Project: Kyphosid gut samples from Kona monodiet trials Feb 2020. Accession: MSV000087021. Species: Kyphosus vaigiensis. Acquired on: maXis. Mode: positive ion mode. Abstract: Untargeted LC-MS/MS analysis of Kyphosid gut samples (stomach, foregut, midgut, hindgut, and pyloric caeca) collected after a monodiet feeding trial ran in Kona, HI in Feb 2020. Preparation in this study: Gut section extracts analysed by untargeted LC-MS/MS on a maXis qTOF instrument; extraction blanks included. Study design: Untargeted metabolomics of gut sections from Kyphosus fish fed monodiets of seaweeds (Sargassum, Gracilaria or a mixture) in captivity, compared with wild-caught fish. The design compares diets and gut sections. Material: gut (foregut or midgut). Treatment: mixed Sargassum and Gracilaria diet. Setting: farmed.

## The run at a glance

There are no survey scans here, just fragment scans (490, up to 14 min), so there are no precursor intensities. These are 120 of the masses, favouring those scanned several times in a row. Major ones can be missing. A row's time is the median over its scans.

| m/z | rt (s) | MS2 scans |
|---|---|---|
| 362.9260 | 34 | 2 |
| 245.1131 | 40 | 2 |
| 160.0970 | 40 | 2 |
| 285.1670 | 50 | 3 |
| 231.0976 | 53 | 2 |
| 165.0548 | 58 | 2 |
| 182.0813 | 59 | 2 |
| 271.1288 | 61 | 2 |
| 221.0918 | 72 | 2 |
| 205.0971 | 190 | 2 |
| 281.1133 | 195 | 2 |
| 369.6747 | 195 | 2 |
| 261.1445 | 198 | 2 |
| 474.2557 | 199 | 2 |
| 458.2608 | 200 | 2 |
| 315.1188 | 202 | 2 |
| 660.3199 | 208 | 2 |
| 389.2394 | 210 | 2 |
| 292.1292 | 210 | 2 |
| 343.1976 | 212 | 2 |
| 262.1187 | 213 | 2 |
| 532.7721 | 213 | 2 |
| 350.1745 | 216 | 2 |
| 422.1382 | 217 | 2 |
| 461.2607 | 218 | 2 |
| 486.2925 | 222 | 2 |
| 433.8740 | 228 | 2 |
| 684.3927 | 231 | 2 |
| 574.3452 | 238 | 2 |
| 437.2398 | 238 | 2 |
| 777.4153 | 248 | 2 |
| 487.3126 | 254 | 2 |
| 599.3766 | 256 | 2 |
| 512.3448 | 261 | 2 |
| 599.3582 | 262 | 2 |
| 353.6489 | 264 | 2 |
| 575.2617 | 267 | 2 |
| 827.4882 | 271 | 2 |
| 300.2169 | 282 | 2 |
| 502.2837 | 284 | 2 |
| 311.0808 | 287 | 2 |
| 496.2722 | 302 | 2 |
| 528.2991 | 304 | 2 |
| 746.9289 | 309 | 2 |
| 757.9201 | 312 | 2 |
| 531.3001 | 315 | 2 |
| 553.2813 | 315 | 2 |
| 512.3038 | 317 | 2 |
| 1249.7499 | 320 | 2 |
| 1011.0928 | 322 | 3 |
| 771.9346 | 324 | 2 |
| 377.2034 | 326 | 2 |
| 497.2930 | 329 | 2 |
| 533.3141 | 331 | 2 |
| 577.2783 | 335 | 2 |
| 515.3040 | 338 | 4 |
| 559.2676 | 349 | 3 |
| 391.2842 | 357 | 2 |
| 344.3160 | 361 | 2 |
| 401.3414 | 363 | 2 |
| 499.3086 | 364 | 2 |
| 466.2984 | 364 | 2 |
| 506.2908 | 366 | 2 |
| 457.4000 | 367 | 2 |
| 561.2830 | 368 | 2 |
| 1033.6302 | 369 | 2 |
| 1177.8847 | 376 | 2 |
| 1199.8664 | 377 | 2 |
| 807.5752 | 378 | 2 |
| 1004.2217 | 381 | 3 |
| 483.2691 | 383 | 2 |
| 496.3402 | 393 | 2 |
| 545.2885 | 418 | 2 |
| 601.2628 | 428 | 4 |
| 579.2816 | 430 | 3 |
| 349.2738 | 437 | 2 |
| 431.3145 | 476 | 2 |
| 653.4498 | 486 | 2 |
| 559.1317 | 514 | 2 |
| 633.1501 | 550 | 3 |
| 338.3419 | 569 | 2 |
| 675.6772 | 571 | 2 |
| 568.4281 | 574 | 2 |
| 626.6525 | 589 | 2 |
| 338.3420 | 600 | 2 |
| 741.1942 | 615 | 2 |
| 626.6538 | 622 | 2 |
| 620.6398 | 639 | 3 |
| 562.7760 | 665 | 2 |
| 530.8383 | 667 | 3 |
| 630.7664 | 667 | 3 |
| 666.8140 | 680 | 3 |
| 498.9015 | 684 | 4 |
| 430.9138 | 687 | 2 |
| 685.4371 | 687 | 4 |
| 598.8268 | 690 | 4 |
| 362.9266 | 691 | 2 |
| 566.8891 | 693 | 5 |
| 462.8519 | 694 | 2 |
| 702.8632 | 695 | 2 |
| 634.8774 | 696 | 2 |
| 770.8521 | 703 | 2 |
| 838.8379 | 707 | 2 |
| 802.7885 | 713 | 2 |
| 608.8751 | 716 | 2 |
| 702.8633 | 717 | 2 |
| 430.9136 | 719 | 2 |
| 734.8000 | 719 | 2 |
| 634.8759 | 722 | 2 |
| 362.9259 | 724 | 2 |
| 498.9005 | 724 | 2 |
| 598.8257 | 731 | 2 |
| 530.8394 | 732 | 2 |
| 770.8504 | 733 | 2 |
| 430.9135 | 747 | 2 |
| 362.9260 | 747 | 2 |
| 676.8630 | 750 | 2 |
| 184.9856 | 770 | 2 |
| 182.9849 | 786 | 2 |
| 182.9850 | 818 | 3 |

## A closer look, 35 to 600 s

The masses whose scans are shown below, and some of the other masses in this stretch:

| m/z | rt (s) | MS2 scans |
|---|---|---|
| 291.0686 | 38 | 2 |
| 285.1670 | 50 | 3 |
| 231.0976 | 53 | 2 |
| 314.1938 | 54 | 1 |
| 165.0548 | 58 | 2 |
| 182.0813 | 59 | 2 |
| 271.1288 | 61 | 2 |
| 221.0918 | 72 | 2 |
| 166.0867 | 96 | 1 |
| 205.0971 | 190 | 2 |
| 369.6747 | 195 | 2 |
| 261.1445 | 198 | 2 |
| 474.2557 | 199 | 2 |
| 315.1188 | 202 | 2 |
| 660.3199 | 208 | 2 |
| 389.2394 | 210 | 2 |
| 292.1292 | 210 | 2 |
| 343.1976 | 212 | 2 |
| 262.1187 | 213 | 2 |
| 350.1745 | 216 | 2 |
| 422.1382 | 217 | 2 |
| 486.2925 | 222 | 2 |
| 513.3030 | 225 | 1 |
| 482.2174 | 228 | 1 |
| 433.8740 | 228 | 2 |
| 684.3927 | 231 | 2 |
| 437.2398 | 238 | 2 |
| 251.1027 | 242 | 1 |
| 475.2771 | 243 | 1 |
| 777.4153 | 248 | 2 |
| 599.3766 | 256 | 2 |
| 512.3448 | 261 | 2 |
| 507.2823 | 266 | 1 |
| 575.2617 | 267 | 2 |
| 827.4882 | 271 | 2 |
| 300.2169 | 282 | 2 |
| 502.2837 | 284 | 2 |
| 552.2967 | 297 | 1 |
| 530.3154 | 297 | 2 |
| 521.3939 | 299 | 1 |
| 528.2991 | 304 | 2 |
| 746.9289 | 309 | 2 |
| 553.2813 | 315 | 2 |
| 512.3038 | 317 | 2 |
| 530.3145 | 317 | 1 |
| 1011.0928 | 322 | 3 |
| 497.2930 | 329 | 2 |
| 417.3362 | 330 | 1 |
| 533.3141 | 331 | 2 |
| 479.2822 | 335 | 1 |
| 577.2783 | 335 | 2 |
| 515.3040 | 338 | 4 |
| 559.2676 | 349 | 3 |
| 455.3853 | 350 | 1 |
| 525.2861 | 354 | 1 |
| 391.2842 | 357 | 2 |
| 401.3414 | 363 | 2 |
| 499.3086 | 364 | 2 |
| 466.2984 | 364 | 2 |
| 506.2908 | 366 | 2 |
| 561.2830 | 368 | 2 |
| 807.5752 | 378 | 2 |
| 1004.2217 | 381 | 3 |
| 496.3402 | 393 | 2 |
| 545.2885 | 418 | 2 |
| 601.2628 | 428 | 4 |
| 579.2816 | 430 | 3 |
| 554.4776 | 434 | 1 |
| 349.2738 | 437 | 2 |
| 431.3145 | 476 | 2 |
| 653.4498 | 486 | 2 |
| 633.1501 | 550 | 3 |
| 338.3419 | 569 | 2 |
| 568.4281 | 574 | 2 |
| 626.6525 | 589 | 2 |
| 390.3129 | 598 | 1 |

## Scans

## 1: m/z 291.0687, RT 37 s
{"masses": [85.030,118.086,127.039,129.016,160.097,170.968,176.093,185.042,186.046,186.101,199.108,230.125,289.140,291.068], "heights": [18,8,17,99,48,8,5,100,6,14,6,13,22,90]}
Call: Likely formula C9H16O9 ([M+Na]+, ion C9H16NaO9+).
Fragment ions: m/z 127.039 C6H7O3+ | m/z 129.016 C3H6NaO4+ | m/z 185.042 C6H10NaO5+ | m/z 291.068 C9H16NaO9+ (precursor)

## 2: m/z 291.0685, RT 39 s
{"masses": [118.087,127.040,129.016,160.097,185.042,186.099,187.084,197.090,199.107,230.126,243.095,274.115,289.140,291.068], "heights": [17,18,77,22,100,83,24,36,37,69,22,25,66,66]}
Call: Likely formula C9H16O9 ([M+Na]+, ion C9H16NaO9+). Some main peaks are unassigned, so the spectrum may be mixed.

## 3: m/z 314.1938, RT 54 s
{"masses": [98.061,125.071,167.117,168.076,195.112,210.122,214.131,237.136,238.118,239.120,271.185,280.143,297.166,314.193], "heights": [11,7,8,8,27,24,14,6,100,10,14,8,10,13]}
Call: Ion formula probably C12H24N7O3+.
Fragment ions: m/z 98.061 C5H8NO+ | m/z 125.071 C6H9N2O+ | m/z 210.122 C8H14N6O+• | m/z 214.131 C8H16N5O2+ | m/z 238.118 C9H14N6O2+• | m/z 314.193 C12H24N7O3+ (precursor)
Structure candidates for C12H23N7O3 [M+H]+, most likely first: NC(=O)NCCCC1NC(=O)C(CCCN=C(N)N)NC1=O (in silico) 18% | none of these 82%

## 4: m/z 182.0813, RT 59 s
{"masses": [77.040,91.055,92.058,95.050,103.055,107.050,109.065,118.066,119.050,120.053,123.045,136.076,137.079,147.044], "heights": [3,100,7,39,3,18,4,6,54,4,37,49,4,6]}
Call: [M+H]+ of Tyrosine (C9H11NO3); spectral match. NC(Cc1ccc(O)cc1)C(=O)O. Class: Carboxylic acids and derivatives.
Fragment ions: m/z 91.055 C7H7+ benzyl/tropylium | m/z 95.050 C6H7O+ (*c1ccc(O)cc1) | m/z 103.055 C8H7+ (CH5NO3 lost) | m/z 107.050 C7H7O+ hydroxybenzyl | m/z 109.065 C7H9O+ (*Cc1ccc(O)cc1) | m/z 118.066 C8H8N+ (CH2O2 + H2O lost) | m/z 119.050 C8H7O+ (CH5NO2 lost) | m/z 123.045 C7H7O2+ (C2H5NO lost) | m/z 136.076 C8H10NO+ tyrosine immonium | m/z 147.044 C9H7O2+ (H2O + NH3 lost)

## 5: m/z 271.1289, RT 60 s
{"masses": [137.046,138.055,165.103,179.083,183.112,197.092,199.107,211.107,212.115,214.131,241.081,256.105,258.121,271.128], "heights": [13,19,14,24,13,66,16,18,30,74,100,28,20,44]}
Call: Likely formula C12H18N2O5 ([M+H]+, ion C12H19N2O5+). Likely class: Carboxylic acids and derivatives.
Fragment ions: m/z 137.046 C4H9O5+ | m/z 138.055 C7H8NO2+ | m/z 165.103 C9H13N2O+ | m/z 179.083 C9H11N2O2+ (C3H8O3 lost) | m/z 183.112 C9H15N2O2+ (C3H4O3 lost) | m/z 197.092 C9H13N2O3+ (C3H6O2 lost) | m/z 199.107 C9H15N2O3+ (C3H4O2 lost) | m/z 241.081 C10H13N2O5+ (C2H6 lost) | m/z 256.105 C11H16N2O5+• | m/z 258.121 C11H18N2O5+• | m/z 271.128 C12H19N2O5+ (precursor)
Structure candidates for C12H18N2O5 [M+H]+, most likely first: CC=NC1=C(OC)C(=NCC(=O)O)CC(O)(CO)C1 (in silico) 11% | CC=C(N=C1CC(O)(CO)CC(N)=C1OC)C(=O)O 7% | none of these 82%

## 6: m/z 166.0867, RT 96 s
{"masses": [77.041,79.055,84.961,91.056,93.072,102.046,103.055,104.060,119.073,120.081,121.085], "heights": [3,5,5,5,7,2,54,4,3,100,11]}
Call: Ion formula probably C9H12NO2+. This scan alone may not settle the call.
Fragment ions: m/z 79.055 C6H7+ (C3H5NO2 lost) | m/z 103.055 C8H7+ (CH5NO2 lost) | m/z 120.081 C8H10N+ (CH2O2 lost)
Structure candidates for C9H11NO2 [M+H]+, most likely first: Phenylalanine, NC(Cc1ccccc1)C(=O)O 37% | none of these 63%

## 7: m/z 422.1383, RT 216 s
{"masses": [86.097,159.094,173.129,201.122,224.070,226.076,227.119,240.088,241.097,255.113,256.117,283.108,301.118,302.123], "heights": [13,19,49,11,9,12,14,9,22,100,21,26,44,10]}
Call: Likely formula C19H23N3O6S ([M+H]+, ion C19H24N3O6S+). Likely class: Carboxylic acids and derivatives.
Fragment ions: m/z 86.097 C5H12N+ | m/z 173.129 C8H17N2O2+ | m/z 224.070 C6H14N3O4S+ | m/z 227.119 C14H15N2O+ | m/z 241.097 C14H13N2O2+ | m/z 255.113 C15H15N2O2+ | m/z 283.108 C16H15N2O3+ | m/z 301.118 C16H17N2O4+

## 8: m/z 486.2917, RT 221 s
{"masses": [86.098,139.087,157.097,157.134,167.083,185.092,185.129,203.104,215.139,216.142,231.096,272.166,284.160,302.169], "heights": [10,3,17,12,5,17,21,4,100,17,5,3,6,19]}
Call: Likely formula C22H39N5O7 ([M+H]+, ion C22H40N5O7+).
Fragment ions: m/z 86.098 C5H12N+ | m/z 157.097 C7H13N2O2+ | m/z 157.134 C8H17N2O+ | m/z 167.083 C8H11N2O2+ | m/z 185.092 C8H13N2O3+ | m/z 185.129 C9H17N2O2+ | m/z 215.139 C10H19N2O3+ | m/z 284.160 C13H22N3O4+
Structure candidates for C22H39N5O7 [M+H]+, most likely first: CC(C)CC(N)C(=O)NC(C)C(=O)NC(CO)C(=O)N1CCCC1C(=O)NC(C(=O)O)C(C)C (in silico) 9% | CC(C)CC(NC(=O)C(C)N)C(=O)NC(CO)C(=O)N1CCCC1C(=O)NC(C(=O)O)C(C)C (in silico) 3% | none of these 88%

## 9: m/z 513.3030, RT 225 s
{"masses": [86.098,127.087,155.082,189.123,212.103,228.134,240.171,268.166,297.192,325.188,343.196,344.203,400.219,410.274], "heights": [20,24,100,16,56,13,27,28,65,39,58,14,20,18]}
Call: By mass alone: 155.082 C7H11N2O2+, 127.087 C6H11N2O+.

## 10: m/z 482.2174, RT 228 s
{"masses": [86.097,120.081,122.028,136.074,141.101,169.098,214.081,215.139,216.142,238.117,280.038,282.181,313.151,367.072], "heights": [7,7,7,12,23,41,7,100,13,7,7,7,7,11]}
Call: By mass alone: 169.098 C8H13N2O2+, 120.081 C8H10N+, 86.097 C5H12N+.

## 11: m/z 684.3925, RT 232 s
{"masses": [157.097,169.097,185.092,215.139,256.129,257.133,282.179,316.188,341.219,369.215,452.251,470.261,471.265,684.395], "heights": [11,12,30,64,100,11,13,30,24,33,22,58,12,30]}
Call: Likely formula C31H53N7O10 ([M+H]+, ion C31H54N7O10+). Likely class: Polypeptides.
Fragment ions: m/z 157.097 C7H13N2O2+ | m/z 169.097 C8H13N2O2+ | m/z 185.092 C8H13N2O3+ | m/z 215.139 C10H19N2O3+ | m/z 256.129 C11H18N3O4+ | m/z 282.179 C9H24N5O5+ | m/z 316.188 C14H26N3O5+ | m/z 369.215 C17H29N4O5+ | m/z 470.261 C21H36N5O7+ | m/z 684.395 C31H54N7O10+ (precursor)

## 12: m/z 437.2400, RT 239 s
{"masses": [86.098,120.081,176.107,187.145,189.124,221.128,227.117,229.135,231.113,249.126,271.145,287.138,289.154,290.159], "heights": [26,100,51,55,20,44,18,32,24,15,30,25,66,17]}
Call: Likely formula C21H32N4O6 ([M+H]+, ion C21H33N4O6+). Likely class: Polypeptides.
Fragment ions: m/z 86.098 C5H12N+ | m/z 120.081 C8H10N+ | m/z 176.107 C11H14NO+ | m/z 187.145 C9H19N2O2+ | m/z 189.124 C8H17N2O3+ | m/z 221.128 C12H17N2O2+ | m/z 231.113 C13H15N2O2+ | m/z 271.145 C16H19N2O2+ | m/z 287.138 C13H21NO6+• | m/z 289.154 C16H21N2O3+

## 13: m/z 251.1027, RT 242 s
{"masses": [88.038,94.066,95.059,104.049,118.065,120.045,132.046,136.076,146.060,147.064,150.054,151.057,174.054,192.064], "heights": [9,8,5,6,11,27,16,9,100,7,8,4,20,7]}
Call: The ion is C12H15N2O4+. Possibly formed in the source.
Fragment ions: m/z 94.066 C6H8N+ | m/z 118.065 C8H8N+ | m/z 120.045 C7H6NO+ | m/z 136.076 C8H10NO+ | m/z 146.060 C9H8NO+ | m/z 174.054 C10H8NO2+ (C2H7NO2 lost)

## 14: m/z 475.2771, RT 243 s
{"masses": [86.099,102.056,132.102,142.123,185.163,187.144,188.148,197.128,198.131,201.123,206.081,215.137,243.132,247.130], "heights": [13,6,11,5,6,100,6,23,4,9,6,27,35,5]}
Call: The ion is C21H39N4O8+.
Fragment ions: m/z 102.056 C4H8NO2+ | m/z 132.102 C6H14NO2+ | m/z 142.123 C8H16NO+ | m/z 187.144 C9H19N2O2+ | m/z 197.128 C10H17N2O2+ | m/z 201.123 C9H17N2O3+ | m/z 247.130 C10H19N2O5+

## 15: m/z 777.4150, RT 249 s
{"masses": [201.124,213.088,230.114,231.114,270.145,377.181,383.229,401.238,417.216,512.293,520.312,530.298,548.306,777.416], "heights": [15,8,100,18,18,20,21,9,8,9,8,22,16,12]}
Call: Likely formula C36H56N8O11 ([M+H]+, ion C36H57N8O11+).
Fragment ions: m/z 201.124 C9H17N2O3+ | m/z 230.114 C9H16N3O4+ | m/z 270.145 C12H20N3O4+ | m/z 377.181 C17H29O9+ | m/z 401.238 C17H37O10+ | m/z 417.216 C22H25N8O+ | m/z 512.293 C20H42N5O10+ | m/z 520.312 C25H46NO10+ | m/z 777.416 C36H57N8O11+ (precursor)

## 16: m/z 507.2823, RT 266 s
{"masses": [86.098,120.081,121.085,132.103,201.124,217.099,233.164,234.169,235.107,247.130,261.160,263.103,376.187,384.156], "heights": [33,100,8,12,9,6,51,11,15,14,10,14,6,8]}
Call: Likely formula C25H38N4O7 ([M+H]+, ion C25H39N4O7+).
Fragment ions: m/z 86.098 C5H12N+ | m/z 120.081 C8H10N+ | m/z 201.124 C9H17N2O3+ | m/z 233.164 C14H21N2O+ | m/z 235.107 C12H15N2O3+ | m/z 247.130 C10H19N2O5+ | m/z 261.160 C15H21N2O2+ | m/z 263.103 C13H15N2O4+ | m/z 376.187 C19H26N3O5+

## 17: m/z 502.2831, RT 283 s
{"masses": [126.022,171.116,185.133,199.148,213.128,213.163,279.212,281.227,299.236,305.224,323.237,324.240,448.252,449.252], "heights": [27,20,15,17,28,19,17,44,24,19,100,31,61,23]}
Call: Likely formula C25H43NO7S ([M+H]+, ion C25H44NO7S+). Likely class: Steroids and steroid derivatives.
Fragment ions: m/z 126.022 C2H8NO3S+ | m/z 171.116 C13H15+ | m/z 185.133 C14H17+ | m/z 199.148 C15H19+ | m/z 213.128 C15H17O+ | m/z 213.163 C16H21+ | m/z 323.237 C23H31O+ | m/z 448.252 C25H38NO4S+ (3 H2O lost)
Structure candidates for C25H43NO7S [M+H]+, most likely first: CC(CC(=O)NCCS(=O)(=O)O)C1CCC2C3C(O)C(O)C4CC(O)CCC4(C)C3CCC12C (in silico) 21% | CC12CCC(O)CC1CC(O)C1C2CC(O)C2(C)C(CCCC(=O)NCCS(=O)(=O)O)CCC12 5% | CC(CC(=O)NCCS(=O)(=O)O)C1CCC2C3C(O)CC4CC(O)CCC4(C)C3CC(O)C12C 3% | none of these 71%

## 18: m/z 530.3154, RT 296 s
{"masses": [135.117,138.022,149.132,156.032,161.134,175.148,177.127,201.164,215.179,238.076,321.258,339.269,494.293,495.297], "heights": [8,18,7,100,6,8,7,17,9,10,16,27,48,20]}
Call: Likely formula C27H47NO7S ([M+H]+, ion C27H48NO7S+). Likely class: Steroids and steroid derivatives.
Fragment ions: m/z 135.117 C10H15+ | m/z 138.022 C3H8NO3S+ | m/z 156.032 C3H10NO4S+ | m/z 175.148 C13H19+ | m/z 177.127 C12H17O+ | m/z 201.164 C15H21+ | m/z 321.258 C24H33+ | m/z 339.269 C24H35O+ | m/z 494.293 C27H44NO5S+ (2 H2O lost)
Structure candidates for C27H47NO7S [M+H]+, most likely first: CC(CCC(=O)NC(CO)CS(=O)(=O)O)C1CCC2C3CCC4CC(O)CCC4(C)C3CC(O)C12C 13% | CC(CCC(=O)NC(CO)CS(=O)(=O)O)C1CCC2C3C(O)CC4CC(O)CCC4(C)C3CCC12C (in silico) 10% | CC(CCC(=O)NCC(O)CS(=O)(=O)O)C1CCC2C3C(O)CC4CC(O)CCC4(C)C3CCC12C (in silico) 4% | none of these 73%

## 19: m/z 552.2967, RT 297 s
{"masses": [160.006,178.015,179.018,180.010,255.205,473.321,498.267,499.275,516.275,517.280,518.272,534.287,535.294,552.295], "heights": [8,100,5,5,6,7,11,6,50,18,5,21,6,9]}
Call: Comes out with scan 18, and together they fit one molecule, C27H47NO7S, as [M+H]+ there and [M+Na]+ here. So this ion is probably C27H47NNaO7S+.
Fragment ions: m/z 178.015 C3H9NNaO4S+ | m/z 180.010 C6H7NNaO2S+ | m/z 534.287 C27H45NNaO6S+ (H2O lost) | m/z 552.295 C27H47NNaO7S+ (precursor)
Structure candidates for C27H47NO7S [M+Na]+, most likely first: CC(CCC(=O)NC(CO)CS(=O)(=O)O)C1CCC2C3CCC4CC(O)CCC4(C)C3CC(O)C12C 30% | CC(CCC(=O)NC(CO)CS(=O)(=O)O)C1CCC2C3C(O)CC4CC(O)CCC4(C)C3CCC12C (in silico) 11% | none of these 59%

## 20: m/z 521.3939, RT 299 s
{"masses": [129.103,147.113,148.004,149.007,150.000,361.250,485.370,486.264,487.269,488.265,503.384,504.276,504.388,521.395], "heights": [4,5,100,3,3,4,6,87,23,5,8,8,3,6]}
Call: Ion formula probably C30H53N2O5+. This scan alone may not settle the call. Some main peaks are unassigned, so the spectrum may be mixed.

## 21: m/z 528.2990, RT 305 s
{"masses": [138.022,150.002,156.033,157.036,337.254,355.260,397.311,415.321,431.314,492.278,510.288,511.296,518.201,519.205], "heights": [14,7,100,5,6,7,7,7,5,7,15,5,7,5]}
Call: Likely formula C27H45NO7S ([M+H]+, ion C27H46NO7S+). Likely class: Steroids and steroid derivatives.
Fragment ions: m/z 138.022 C3H8NO3S+ | m/z 150.002 C7H4NOS+ | m/z 156.033 C3H10NO4S+ | m/z 492.278 C27H42NO5S+ (2 H2O lost)
Structure candidates for C27H45NO7S [M+H]+, most likely first: CC(CCC(=O)NC(CO)CS(=O)(=O)O)C1CCC2C3C(=O)CC4CC(O)CCC4(C)C3CCC12C (in silico) 20% | none of these 80%

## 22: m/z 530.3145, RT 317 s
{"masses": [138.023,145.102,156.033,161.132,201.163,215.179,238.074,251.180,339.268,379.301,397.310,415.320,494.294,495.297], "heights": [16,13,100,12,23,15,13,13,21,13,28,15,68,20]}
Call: Likely formula C27H47NO7S ([M+H]+, ion C27H48NO7S+). Likely class: Steroids and steroid derivatives.
Fragment ions: m/z 138.023 C3H8NO3S+ | m/z 145.102 C11H13+ | m/z 156.033 C3H10NO4S+ | m/z 161.132 C12H17+ | m/z 215.179 C16H23+ | m/z 238.074 C8H16NO5S+ | m/z 251.180 C19H23+ | m/z 339.268 C24H35O+ | m/z 494.294 C27H44NO5S+ (2 H2O lost)
Structure candidates for C27H47NO7S [M+H]+, most likely first: CC(CCC(=O)NC(CO)CS(=O)(=O)O)C1CCC2C3C(O)CC4CC(O)CCC4(C)C3CCC12C (in silico) 10% | CC(CCC(=O)NC(CO)CS(=O)(=O)O)C1CCC2C3CCC4CC(O)CCC4(C)C3CC(O)C12C 8% | CC(CCC(=O)NCC(O)CS(=O)(=O)O)C1CCC2C3C(O)CC4CC(O)CCC4(C)C3CCC12C (in silico) 4% | none of these 78%

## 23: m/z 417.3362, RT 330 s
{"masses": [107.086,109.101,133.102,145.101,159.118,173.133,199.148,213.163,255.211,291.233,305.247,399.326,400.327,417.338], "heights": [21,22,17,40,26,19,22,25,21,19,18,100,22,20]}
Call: The ion is C27H45O3+. Likely class: Steroids and steroid derivatives. Possibly formed in the source.
Fragment ions: m/z 107.086 C8H11+ | m/z 109.101 C8H13+ | m/z 133.102 C10H13+ | m/z 145.101 C11H13+ | m/z 159.118 C12H15+ | m/z 173.133 C13H17+ | m/z 199.148 C15H19+ | m/z 213.163 C16H21+ | m/z 255.211 C19H27+ | m/z 291.233 C19H31O2+ | m/z 305.247 C20H33O2+ | m/z 399.326 C27H43O2+ (H2O lost) | m/z 417.338 C27H45O3+ (precursor)

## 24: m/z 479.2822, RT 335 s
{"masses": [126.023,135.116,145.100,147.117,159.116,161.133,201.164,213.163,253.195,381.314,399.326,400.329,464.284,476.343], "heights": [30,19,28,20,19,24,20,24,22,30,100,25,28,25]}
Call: Ion formula probably C27H43O5S+. This ion alone may not settle the call.

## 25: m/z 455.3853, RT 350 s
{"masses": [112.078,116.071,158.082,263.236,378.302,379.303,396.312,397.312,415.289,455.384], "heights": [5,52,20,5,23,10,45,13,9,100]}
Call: The ion is C26H51N2O4+. Likely class: Carboxylic acids and derivatives.
Fragment ions: m/z 116.071 C5H10NO2+ | m/z 158.082 C7H12NO3+ | m/z 396.312 C23H42NO4+ (C3H9N lost) | m/z 455.384 C26H51N2O4+ (precursor)

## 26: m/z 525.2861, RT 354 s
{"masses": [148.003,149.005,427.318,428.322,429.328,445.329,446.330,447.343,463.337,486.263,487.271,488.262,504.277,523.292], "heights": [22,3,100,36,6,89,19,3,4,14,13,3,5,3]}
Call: Likely formula C26H46O7S ([M+Na]+, ion C26H46NaO7S+).
Fragment ions: m/z 427.318 C26H44NaO3+ (H2O4S lost) | m/z 445.329 C26H46NaO4+ (SO3 lost) | m/z 487.271 C23H44NaO7S+ (C3H2 lost)

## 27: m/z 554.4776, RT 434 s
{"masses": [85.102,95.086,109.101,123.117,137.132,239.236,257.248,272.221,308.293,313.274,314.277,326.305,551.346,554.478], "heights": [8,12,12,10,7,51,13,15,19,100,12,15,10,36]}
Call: Ion formula probably C33H64NO5+.
Fragment ions: m/z 85.102 C6H13+ | m/z 95.086 C7H11+ | m/z 109.101 C8H13+ | m/z 123.117 C9H15+ | m/z 137.132 C10H17+ | m/z 257.248 C16H33O2+ | m/z 313.274 C19H37O3+ | m/z 326.305 C20H40NO2+ | m/z 554.478 C33H64NO5+ (precursor)

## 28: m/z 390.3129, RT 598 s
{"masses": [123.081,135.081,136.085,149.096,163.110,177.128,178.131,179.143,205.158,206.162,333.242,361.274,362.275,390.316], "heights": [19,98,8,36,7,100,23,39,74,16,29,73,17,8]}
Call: By mass alone: 149.096 C10H13O+, 135.081 C9H11O+, 123.081 C8H11O+.

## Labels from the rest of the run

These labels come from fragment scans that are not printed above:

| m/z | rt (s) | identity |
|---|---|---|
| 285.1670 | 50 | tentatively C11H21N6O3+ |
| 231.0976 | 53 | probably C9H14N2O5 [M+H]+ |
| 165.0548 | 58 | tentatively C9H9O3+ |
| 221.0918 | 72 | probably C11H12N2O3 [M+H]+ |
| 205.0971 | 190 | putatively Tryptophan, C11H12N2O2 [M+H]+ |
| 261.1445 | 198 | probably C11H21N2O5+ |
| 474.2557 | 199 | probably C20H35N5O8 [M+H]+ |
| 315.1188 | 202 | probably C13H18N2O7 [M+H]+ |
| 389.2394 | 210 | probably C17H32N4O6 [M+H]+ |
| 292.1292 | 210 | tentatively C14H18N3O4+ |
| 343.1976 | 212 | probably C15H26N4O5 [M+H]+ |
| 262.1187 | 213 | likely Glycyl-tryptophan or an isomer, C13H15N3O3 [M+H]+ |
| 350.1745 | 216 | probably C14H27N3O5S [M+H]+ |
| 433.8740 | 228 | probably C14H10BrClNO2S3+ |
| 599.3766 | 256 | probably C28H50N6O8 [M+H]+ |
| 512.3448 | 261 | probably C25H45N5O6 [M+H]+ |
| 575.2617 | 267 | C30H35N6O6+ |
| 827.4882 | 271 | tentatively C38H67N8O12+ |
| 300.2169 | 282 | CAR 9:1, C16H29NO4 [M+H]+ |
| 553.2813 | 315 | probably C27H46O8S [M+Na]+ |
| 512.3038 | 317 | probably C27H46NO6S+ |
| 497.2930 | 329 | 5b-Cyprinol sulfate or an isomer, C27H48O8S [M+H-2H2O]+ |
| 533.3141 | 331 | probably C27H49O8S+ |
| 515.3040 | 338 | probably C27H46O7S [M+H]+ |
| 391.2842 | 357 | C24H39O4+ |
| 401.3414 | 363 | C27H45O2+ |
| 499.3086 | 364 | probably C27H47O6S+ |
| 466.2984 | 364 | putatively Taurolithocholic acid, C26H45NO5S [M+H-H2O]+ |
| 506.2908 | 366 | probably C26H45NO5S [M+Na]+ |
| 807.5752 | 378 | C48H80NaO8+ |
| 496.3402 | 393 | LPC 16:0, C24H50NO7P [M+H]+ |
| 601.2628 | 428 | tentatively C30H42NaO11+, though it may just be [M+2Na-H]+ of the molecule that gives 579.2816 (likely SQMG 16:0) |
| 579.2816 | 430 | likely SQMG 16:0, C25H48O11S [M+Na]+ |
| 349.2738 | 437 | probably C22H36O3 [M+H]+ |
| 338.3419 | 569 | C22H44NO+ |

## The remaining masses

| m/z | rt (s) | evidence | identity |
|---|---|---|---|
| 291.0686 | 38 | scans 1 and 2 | probably C9H16O9 [M+Na]+ |
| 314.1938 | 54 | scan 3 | tentatively C12H24N7O3+ |
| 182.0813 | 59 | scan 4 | putatively Tyrosine, C9H11NO3 [M+H]+ |
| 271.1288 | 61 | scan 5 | probably C12H18N2O5 [M+H]+ |
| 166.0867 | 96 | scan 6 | tentatively C9H12NO2+ |
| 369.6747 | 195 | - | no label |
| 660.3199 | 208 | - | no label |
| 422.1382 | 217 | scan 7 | probably C19H23N3O6S [M+H]+ |
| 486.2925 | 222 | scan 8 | probably C22H39N5O7 [M+H]+ |
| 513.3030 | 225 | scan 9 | no label |
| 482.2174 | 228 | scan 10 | no label |
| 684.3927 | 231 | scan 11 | probably C31H53N7O10 [M+H]+ |
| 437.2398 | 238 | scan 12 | probably C21H32N4O6 [M+H]+ |
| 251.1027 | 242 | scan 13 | probably C12H15N2O4+ |
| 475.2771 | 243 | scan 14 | C21H39N4O8+ |
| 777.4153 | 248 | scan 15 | probably C36H56N8O11 [M+H]+ |
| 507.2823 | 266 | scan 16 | probably C25H38N4O7 [M+H]+ |
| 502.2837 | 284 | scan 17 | probably C25H43NO7S [M+H]+ |
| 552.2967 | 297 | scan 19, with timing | probably [M+Na]+ of the molecule that gives 530.3154 (C27H47NO7S) |
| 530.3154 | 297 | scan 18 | probably C27H47NO7S [M+H]+ |
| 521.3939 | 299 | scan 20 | tentatively C30H53N2O5+ (the spectrum may be mixed) |
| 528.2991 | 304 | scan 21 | probably C27H45NO7S [M+H]+ |
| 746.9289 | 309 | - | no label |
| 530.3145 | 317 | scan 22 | probably C27H47NO7S [M+H]+ |
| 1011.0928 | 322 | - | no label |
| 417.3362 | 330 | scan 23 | C27H45O3+ |
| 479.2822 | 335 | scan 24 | tentatively C27H43O5S+ |
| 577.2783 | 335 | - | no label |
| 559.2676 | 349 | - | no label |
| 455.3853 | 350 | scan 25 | C26H51N2O4+ |
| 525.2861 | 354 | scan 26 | probably C26H46O7S [M+Na]+ |
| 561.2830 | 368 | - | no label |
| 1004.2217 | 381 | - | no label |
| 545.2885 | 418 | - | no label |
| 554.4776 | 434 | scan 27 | tentatively C33H64NO5+ |
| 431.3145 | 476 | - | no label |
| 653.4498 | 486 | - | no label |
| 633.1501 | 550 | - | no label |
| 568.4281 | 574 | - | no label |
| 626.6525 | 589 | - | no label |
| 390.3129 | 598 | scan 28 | no label |

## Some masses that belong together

- At 297 s, 2 masses probably come from one molecule, C27H47NO7S: 530.3154 [M+H]+ and 552.2967 [M+Na]+.